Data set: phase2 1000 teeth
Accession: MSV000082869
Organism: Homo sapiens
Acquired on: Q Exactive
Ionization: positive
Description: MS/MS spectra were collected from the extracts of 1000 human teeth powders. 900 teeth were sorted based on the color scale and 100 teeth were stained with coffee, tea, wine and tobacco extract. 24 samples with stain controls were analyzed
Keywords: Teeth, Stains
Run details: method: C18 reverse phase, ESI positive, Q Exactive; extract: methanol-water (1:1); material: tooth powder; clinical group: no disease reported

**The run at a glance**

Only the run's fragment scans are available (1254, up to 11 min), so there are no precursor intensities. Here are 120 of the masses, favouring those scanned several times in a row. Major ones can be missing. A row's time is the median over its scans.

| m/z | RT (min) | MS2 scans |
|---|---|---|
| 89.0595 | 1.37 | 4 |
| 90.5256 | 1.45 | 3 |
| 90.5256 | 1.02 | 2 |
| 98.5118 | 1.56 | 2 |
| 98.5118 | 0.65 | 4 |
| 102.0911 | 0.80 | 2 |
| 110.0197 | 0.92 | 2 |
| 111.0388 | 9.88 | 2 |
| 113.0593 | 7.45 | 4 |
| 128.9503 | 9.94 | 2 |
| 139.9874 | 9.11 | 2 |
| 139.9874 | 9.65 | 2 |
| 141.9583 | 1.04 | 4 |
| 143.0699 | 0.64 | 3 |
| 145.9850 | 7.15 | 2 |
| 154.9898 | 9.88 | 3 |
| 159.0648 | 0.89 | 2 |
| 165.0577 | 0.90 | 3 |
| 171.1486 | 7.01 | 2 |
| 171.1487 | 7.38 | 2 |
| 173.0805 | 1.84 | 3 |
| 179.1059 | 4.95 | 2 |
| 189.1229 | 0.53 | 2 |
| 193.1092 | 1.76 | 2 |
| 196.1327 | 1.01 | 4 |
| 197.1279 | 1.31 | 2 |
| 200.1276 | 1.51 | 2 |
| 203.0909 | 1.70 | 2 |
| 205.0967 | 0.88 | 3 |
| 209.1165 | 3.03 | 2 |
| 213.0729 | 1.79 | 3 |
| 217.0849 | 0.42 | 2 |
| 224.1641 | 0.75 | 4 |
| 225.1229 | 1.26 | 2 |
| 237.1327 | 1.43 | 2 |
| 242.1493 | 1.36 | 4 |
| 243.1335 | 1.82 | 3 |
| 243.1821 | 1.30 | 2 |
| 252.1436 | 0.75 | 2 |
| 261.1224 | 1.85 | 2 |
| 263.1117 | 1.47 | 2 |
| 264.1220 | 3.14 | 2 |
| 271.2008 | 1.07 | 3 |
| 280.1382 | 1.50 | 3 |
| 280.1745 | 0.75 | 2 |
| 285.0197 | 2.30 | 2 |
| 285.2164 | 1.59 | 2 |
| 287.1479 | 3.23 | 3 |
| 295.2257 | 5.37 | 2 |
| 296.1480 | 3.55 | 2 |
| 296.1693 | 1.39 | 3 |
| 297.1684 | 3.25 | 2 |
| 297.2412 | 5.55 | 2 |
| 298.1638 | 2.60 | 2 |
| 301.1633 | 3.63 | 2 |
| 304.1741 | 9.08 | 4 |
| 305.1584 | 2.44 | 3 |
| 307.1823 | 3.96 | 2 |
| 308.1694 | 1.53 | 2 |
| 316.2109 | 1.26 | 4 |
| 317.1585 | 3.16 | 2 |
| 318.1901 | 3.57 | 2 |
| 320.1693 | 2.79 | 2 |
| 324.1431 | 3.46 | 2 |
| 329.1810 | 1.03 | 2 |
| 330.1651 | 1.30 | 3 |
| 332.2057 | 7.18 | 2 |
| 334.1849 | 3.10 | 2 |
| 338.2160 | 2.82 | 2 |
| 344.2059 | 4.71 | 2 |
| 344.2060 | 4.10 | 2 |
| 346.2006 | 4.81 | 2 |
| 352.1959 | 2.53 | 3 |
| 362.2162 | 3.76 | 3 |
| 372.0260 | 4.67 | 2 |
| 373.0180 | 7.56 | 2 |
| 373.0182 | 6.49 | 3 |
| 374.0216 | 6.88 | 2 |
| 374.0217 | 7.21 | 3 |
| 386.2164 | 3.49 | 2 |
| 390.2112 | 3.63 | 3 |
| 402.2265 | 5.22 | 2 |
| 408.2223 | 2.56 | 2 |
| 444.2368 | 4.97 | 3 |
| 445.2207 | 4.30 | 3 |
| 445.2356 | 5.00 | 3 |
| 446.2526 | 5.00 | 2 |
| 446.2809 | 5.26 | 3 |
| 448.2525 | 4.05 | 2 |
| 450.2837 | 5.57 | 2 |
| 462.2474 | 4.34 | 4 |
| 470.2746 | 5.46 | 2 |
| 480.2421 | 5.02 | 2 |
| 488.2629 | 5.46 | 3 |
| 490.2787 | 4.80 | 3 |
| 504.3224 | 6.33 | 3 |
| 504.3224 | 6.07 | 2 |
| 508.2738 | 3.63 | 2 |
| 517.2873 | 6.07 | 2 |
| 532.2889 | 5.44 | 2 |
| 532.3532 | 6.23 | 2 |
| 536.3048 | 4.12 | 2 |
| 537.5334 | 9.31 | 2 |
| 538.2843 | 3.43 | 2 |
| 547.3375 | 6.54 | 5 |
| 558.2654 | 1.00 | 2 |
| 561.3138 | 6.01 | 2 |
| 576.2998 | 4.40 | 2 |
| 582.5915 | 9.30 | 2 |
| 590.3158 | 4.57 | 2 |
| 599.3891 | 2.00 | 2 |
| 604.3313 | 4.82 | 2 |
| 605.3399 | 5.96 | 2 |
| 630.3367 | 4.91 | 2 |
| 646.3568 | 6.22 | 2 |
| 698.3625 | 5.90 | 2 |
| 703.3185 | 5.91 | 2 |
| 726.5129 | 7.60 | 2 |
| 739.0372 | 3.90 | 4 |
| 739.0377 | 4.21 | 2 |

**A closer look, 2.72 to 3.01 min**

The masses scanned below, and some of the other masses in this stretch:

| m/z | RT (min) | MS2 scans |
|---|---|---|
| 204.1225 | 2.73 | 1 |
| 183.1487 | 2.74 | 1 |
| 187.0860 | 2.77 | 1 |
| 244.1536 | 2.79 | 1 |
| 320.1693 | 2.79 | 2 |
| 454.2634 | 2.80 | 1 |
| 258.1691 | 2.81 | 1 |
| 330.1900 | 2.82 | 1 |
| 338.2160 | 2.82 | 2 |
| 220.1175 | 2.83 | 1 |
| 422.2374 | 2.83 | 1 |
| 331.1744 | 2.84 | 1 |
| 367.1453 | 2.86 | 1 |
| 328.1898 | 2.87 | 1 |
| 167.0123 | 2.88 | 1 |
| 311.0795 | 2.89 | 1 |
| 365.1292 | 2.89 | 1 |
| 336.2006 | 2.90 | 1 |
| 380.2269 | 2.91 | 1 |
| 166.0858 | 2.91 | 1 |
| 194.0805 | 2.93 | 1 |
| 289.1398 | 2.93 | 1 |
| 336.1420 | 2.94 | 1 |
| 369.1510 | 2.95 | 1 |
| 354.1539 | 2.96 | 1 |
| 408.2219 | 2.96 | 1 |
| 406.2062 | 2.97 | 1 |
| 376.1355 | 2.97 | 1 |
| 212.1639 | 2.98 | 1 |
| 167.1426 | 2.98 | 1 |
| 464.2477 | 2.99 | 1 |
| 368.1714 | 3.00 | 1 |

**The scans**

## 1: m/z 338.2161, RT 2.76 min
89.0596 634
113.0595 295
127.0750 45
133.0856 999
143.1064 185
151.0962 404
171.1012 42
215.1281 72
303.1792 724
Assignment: C15H32NO7+; most likely C15H28O7 as [M+NH4]+. No structure assigned.
Annotated peaks: 303.1792 C15H27O6+ (H2O + NH3 lost) | 171.1012 C9H15O3+ | 151.0962 C6H15O4+ | 143.1064 C8H15O2+ | 133.0856 C6H13O3+ | 127.0750 C7H11O2+ | 113.0595 C6H9O2+ | 89.0596 C4H9O2+

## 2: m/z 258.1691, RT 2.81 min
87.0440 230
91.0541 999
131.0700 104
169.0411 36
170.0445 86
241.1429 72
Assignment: Ion formula C13H24NO4+; adduct and structure open.
Annotated peaks: 241.1429 C13H21O4+ (NH3 lost) | 131.0700 C6H11O3+ | 91.0541 C7H7+ | 87.0440 C4H7O2+

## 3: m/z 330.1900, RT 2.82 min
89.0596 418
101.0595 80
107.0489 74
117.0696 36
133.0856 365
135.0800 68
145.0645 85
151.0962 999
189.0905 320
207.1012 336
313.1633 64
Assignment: Ion formula probably C16H28NO6+.
Annotated peaks: 313.1633 C16H25O6+ (NH3 lost) | 151.0962 C6H15O4+ | 145.0645 C10H9O+ | 135.0800 C9H11O+ | 133.0856 C6H13O3+ | 107.0489 C7H7O+ | 101.0595 C5H9O2+ | 89.0596 C4H9O2+

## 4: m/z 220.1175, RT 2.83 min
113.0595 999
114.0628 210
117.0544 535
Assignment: Ion formula C9H18NO5+; adduct and structure open.
Annotated peaks: 117.0544 C5H9O3+ | 113.0595 C6H9O2+

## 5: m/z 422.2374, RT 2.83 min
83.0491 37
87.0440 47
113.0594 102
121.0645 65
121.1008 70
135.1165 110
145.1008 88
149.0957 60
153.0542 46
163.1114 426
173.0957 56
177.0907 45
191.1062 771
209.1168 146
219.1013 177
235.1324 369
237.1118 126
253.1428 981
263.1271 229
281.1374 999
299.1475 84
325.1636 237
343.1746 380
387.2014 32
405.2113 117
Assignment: C19H36NO9+; most likely C19H32O9 as [M+NH4]+. No structure assigned. Some main peaks are unassigned, so the spectrum may be mixed.

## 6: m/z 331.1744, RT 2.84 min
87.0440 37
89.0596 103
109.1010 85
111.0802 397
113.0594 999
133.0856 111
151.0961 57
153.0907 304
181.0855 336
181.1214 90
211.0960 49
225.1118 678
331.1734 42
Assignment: Ion formula probably C16H27O7+.
Annotated peaks: 331.1734 C16H27O7+ (precursor) | 225.1118 C12H17O4+ | 211.0960 C11H15O4+ | 181.1214 C11H17O2+ | 181.0855 C10H13O3+ | 153.0907 C9H13O2+ | 151.0961 C6H15O4+ | 133.0856 C6H13O3+ | 113.0594 C6H9O2+ | 111.0802 C7H11O+ | 109.1010 C8H13+ | 89.0596 C4H9O2+

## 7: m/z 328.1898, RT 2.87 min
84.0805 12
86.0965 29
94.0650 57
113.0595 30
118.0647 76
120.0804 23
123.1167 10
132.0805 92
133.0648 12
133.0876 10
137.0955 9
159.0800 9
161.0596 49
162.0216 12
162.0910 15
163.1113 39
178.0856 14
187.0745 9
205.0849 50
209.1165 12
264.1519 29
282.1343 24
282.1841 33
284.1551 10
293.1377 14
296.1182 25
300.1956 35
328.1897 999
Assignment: Ion formula C20H26NO3+; adduct and structure open.
Annotated peaks: 328.1897 C20H26NO3+ (precursor) | 300.1956 C19H26NO2+ (CO lost) | 282.1841 C19H24NO+ (CH2O2 lost) | 209.1165 C12H17O3+ | 205.0849 C12H13O3+ | 187.0745 C12H11O2+ | 178.0856 C10H12NO2+ | 163.1113 C11H15O+ | 162.0910 C10H12NO+ | 161.0596 C10H9O2+ | 159.0800 C11H11O+ | 137.0955 C9H13O+ | 133.0648 C9H9O+ | 132.0805 C9H10N+ | 123.1167 C9H15+ | 120.0804 C8H10N+ | 118.0647 C8H8N+ | 113.0595 C6H9O2+ | 94.0650 C6H8N+ | 86.0965 C5H12N+ | 84.0805 C5H10N+

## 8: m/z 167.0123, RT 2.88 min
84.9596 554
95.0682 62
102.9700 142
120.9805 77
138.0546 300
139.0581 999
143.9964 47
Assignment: Reads as inorganic or metal-containing ion. A better scan would help confirm this.

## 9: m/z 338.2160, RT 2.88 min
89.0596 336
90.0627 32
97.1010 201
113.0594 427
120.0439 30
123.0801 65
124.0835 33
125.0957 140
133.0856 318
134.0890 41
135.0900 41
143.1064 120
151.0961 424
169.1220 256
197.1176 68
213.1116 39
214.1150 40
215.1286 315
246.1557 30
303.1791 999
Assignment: C15H32NO7+; most likely C15H28O7 as [M+NH4]+. No structure assigned.
Annotated peaks: 303.1791 C15H27O6+ (H2O + NH3 lost) | 169.1220 C10H17O2+ | 151.0961 C6H15O4+ | 143.1064 C8H15O2+ | 133.0856 C6H13O3+ | 125.0957 C8H13O+ | 123.0801 C8H11O+ | 113.0594 C6H9O2+ | 97.1010 C7H13+ | 89.0596 C4H9O2+

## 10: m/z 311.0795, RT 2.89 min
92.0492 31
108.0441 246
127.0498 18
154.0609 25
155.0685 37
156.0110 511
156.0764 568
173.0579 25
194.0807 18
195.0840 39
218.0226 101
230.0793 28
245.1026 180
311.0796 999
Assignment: [M+H]+, C12H14N4O4S, COc1cc(NS(=O)(=O)c2ccc(N)cc2)nc(OC)n1, Sulfadimethoxine [level 2]. Class: Benzenoids / Benzene and substituted derivatives.
Annotated peaks: 311.0796 C12H15N4O4S+ (precursor) | 245.1026 C12H13N4O2+ (H2O2S lost) | 218.0226 C6H8N3O4S+ from *S(=O)(=O)Nc1cc(OC)nc(OC)n1 | 156.0764 C6H10N3O2+ from *Nc1cc(OC)nc(OC)n1 | 156.0110 C6H6NO2S+ from *S(=O)(=O)c1ccc(N)cc1 | 154.0609 C6H8N3O2+ from *Nc1cc(OC)nc(OC)n1 | 127.0498 C5H7N2O2+ | 108.0441 C6H6NO+ | 92.0492 C6H6N+ from *c1ccc(N)cc1

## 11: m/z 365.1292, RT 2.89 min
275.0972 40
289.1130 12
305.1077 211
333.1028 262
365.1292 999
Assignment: Formula candidates: C22H22O3P+, score 0.19; C18H19F2N2O4+, score 0.08. Precursor loses CH4O to 333.1028, C2H4O2 to 305.1077.

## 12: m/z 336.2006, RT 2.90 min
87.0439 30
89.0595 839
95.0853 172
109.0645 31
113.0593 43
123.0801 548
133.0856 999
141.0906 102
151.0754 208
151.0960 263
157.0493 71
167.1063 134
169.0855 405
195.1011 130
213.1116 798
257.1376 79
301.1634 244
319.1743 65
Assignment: C15H30NO7+; most likely C15H26O7 as [M+NH4]+. No structure assigned.
Annotated peaks: 319.1743 C15H27O7+ (NH3 lost) | 301.1634 C15H25O6+ (H2O + NH3 lost) | 257.1376 C13H21O5+ | 169.0855 C9H13O3+ | 167.1063 C10H15O2+ | 157.0493 C7H9O4+ | 151.0960 C6H15O4+ | 151.0754 C9H11O2+ | 141.0906 C8H13O2+ | 133.0856 C6H13O3+ | 123.0801 C8H11O+ | 113.0593 C6H9O2+ | 95.0853 C7H11+ | 89.0595 C4H9O2+

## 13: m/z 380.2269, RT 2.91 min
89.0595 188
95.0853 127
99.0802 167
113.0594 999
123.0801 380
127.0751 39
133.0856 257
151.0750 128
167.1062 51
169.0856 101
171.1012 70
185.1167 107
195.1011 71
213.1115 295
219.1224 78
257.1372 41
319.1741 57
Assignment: C17H34NO8+; most likely C17H30O8 as [M+NH4]+. No structure assigned.
Annotated peaks: 319.1741 C15H27O7+ (C2H7NO lost) | 219.1224 C10H19O5+ | 195.1011 C11H15O3+ | 185.1167 C10H17O3+ | 171.1012 C9H15O3+ | 169.0856 C9H13O3+ | 167.1062 C10H15O2+ | 151.0750 C9H11O2+ | 133.0856 C6H13O3+ | 123.0801 C8H11O+ | 113.0594 C6H9O2+ | 99.0802 C6H11O+ | 95.0853 C7H11+ | 89.0595 C4H9O2+

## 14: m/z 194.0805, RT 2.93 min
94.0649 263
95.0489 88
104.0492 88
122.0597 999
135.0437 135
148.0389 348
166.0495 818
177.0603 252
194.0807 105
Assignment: Ion formula C10H12NO3+; adduct and structure open. Likely class: Benzene and substituted derivatives.
Annotated peaks: 194.0807 C10H12NO3+ (precursor) | 166.0495 C8H8NO3+ (C2H4 lost) | 148.0389 C8H6NO2+ (C2H6O lost) | 135.0437 C8H7O2+ (C2H5NO lost) | 122.0597 C7H8NO+ (C3H4O2 lost) | 104.0492 C7H6N+ (C3H6O3 lost) | 95.0489 C6H7O+ (C4H5NO2 lost) | 94.0649 C6H8N+

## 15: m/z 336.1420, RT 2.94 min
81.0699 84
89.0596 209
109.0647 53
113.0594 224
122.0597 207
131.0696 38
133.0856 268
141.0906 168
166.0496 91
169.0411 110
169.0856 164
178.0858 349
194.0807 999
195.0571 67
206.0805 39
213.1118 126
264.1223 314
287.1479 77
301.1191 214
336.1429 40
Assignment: Formula candidates: C17H22NO6+, score 0.78. If right, neutral C17H21NO6, [M+H]+. Under C17H22NO6+: assigned product ions: 264.1223 C14H18NO4+, 213.1118 C11H17O4+, 194.0807 C10H12NO3+, 178.0858 C10H12NO2+, 169.0856 C9H13O3+, 166.0496 C8H8NO3+, 141.0906 C8H13O2+, 133.0856 C6H13O3+, 122.0597 C7H8NO+, 113.0594 C6H9O2+, 109.0647 C7H9O+, 89.0596 C4H9O2+, 81.0699 C6H9+.

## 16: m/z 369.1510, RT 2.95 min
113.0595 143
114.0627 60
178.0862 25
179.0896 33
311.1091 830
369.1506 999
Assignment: C16H26NaO8+; most likely C16H26O8 as [M+Na]+. No structure assigned.
Annotated peaks: 369.1506 C16H26NaO8+ (precursor) | 311.1091 C13H20NaO7+ (C3H6O lost) | 113.0595 C6H9O2+
Structure candidates for C16H26O8 [M+Na]+, most likely first: C=C(C)C(=O)OCCOC(=O)CCCC1C(O)OC(C)(C)OC1O, p=0.07 | C=C(C)C(=O)OCCOCCOCCOCCOC(=O)CC(C)=O, p=0.03 | C=C(C)C(=O)OCCOCCOCCOC(=O)C1COC(C)(C)O1 (in silico), p=0.03 | not listed, p=0.87

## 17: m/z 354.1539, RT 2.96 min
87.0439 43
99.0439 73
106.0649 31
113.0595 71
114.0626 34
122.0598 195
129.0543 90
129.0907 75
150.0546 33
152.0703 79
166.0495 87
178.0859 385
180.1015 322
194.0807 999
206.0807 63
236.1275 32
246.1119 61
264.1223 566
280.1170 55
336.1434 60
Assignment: C17H24NO7+; most likely C17H23NO7 as [M+H]+. No structure assigned.
Annotated peaks: 336.1434 C17H22NO6+ (H2O lost) | 280.1170 C14H18NO5+ (C3H6O2 lost) | 264.1223 C14H18NO4+ (C3H6O3 lost) | 246.1119 C14H16NO3+ | 206.0807 C11H12NO3+ | 194.0807 C10H12NO3+ | 180.1015 C10H14NO2+ | 178.0859 C10H12NO2+ | 166.0495 C8H8NO3+ | 152.0703 C8H10NO2+ | 129.0907 C7H13O2+ | 129.0543 C6H9O3+ | 122.0598 C7H8NO+ | 113.0595 C6H9O2+ | 99.0439 C5H7O2+ | 87.0439 C4H7O2+

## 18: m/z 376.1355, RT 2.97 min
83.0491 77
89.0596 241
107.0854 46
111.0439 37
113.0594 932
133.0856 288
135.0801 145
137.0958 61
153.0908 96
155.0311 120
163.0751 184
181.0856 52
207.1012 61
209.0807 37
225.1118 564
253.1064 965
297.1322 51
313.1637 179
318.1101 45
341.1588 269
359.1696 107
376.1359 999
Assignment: Elutes with scan 17, and the two masses fit one molecule, C17H23NO7, as [M+H]+ there and [M+Na]+ here. So this ion is probably C17H23NNaO7+.
Annotated peaks: 376.1359 C17H23NNaO7+ (precursor) | 297.1322 C15H21O6+ (C2H2NNaO lost) | 253.1064 C13H17O5+ | 225.1118 C12H17O4+ | 207.1012 C12H15O3+ | 181.0856 C10H13O3+ | 163.0751 C10H11O2+ | 155.0311 C5H8NaO4+ | 153.0908 C9H13O2+ | 137.0958 C9H13O+ | 135.0801 C9H11O+ | 133.0856 C6H13O3+ | 113.0594 C6H9O2+ | 107.0854 C8H11+ | 89.0596 C4H9O2+ | 83.0491 C5H7O+

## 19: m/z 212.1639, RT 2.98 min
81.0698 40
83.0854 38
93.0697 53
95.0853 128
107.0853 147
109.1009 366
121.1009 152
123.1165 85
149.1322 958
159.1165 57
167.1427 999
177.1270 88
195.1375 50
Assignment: Ion formula C12H22NO2+; adduct and structure open.
Annotated peaks: 195.1375 C12H19O2+ (NH3 lost) | 177.1270 C12H17O+ (H2O + NH3 lost) | 167.1427 C11H19O+ (CH3NO lost) | 159.1165 C12H15+ (2 H2O + NH3 lost) | 149.1322 C11H17+ (CH5NO2 lost) | 123.1165 C9H15+ (C3H7NO2 lost) | 121.1009 C9H13+ (C3H9NO2 lost) | 109.1009 C8H13+ | 107.0853 C8H11+ | 95.0853 C7H11+ | 93.0697 C7H9+

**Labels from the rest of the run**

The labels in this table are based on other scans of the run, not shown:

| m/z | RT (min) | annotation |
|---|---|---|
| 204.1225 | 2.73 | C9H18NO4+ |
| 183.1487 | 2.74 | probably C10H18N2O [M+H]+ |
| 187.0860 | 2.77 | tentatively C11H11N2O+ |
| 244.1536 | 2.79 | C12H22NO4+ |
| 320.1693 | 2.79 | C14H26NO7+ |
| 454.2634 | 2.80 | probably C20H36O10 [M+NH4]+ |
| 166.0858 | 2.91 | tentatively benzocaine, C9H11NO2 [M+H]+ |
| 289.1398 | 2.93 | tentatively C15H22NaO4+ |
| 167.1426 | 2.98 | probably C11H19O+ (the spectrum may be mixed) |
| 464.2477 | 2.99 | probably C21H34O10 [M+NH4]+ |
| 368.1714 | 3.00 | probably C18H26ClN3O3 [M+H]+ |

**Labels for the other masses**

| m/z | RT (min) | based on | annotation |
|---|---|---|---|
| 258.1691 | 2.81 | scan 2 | C13H24NO4+ |
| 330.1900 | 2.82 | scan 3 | tentatively C16H28NO6+ |
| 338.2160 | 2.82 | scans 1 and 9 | probably C15H28O7 [M+NH4]+ |
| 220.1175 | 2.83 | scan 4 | C9H18NO5+ |
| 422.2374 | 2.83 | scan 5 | probably C19H32O9 [M+NH4]+ (the spectrum may be mixed) |
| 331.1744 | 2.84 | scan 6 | tentatively C16H27O7+ |
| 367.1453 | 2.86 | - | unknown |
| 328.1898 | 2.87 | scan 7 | C20H26NO3+ |
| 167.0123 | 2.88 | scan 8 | probably an inorganic or metal-containing ion |
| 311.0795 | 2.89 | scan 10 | putatively Sulfadimethoxine, C12H14N4O4S [M+H]+, often an added standard |
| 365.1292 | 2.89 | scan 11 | unknown |
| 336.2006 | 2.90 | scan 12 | probably C15H26O7 [M+NH4]+ |
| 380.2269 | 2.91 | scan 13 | probably C17H30O8 [M+NH4]+ |
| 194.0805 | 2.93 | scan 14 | C10H12NO3+ |
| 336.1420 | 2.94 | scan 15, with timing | probably [M+H-H2O]+ of the molecule that gives 354.1539 (C17H23NO7) |
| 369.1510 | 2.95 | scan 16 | probably C16H26O8 [M+Na]+ |
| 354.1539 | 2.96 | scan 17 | probably C17H23NO7 [M+H]+ |
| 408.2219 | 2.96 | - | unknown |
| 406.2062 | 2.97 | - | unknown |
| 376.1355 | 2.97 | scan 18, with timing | probably [M+Na]+ of the molecule that gives 354.1539 (C17H23NO7) |
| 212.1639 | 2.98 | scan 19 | C12H22NO2+ |

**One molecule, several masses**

- At 2.96 min, 3 masses probably come from one molecule, C17H23NO7: 354.1539 [M+H]+, 376.1355 [M+Na]+ and 336.1420 [M+H-H2O]+.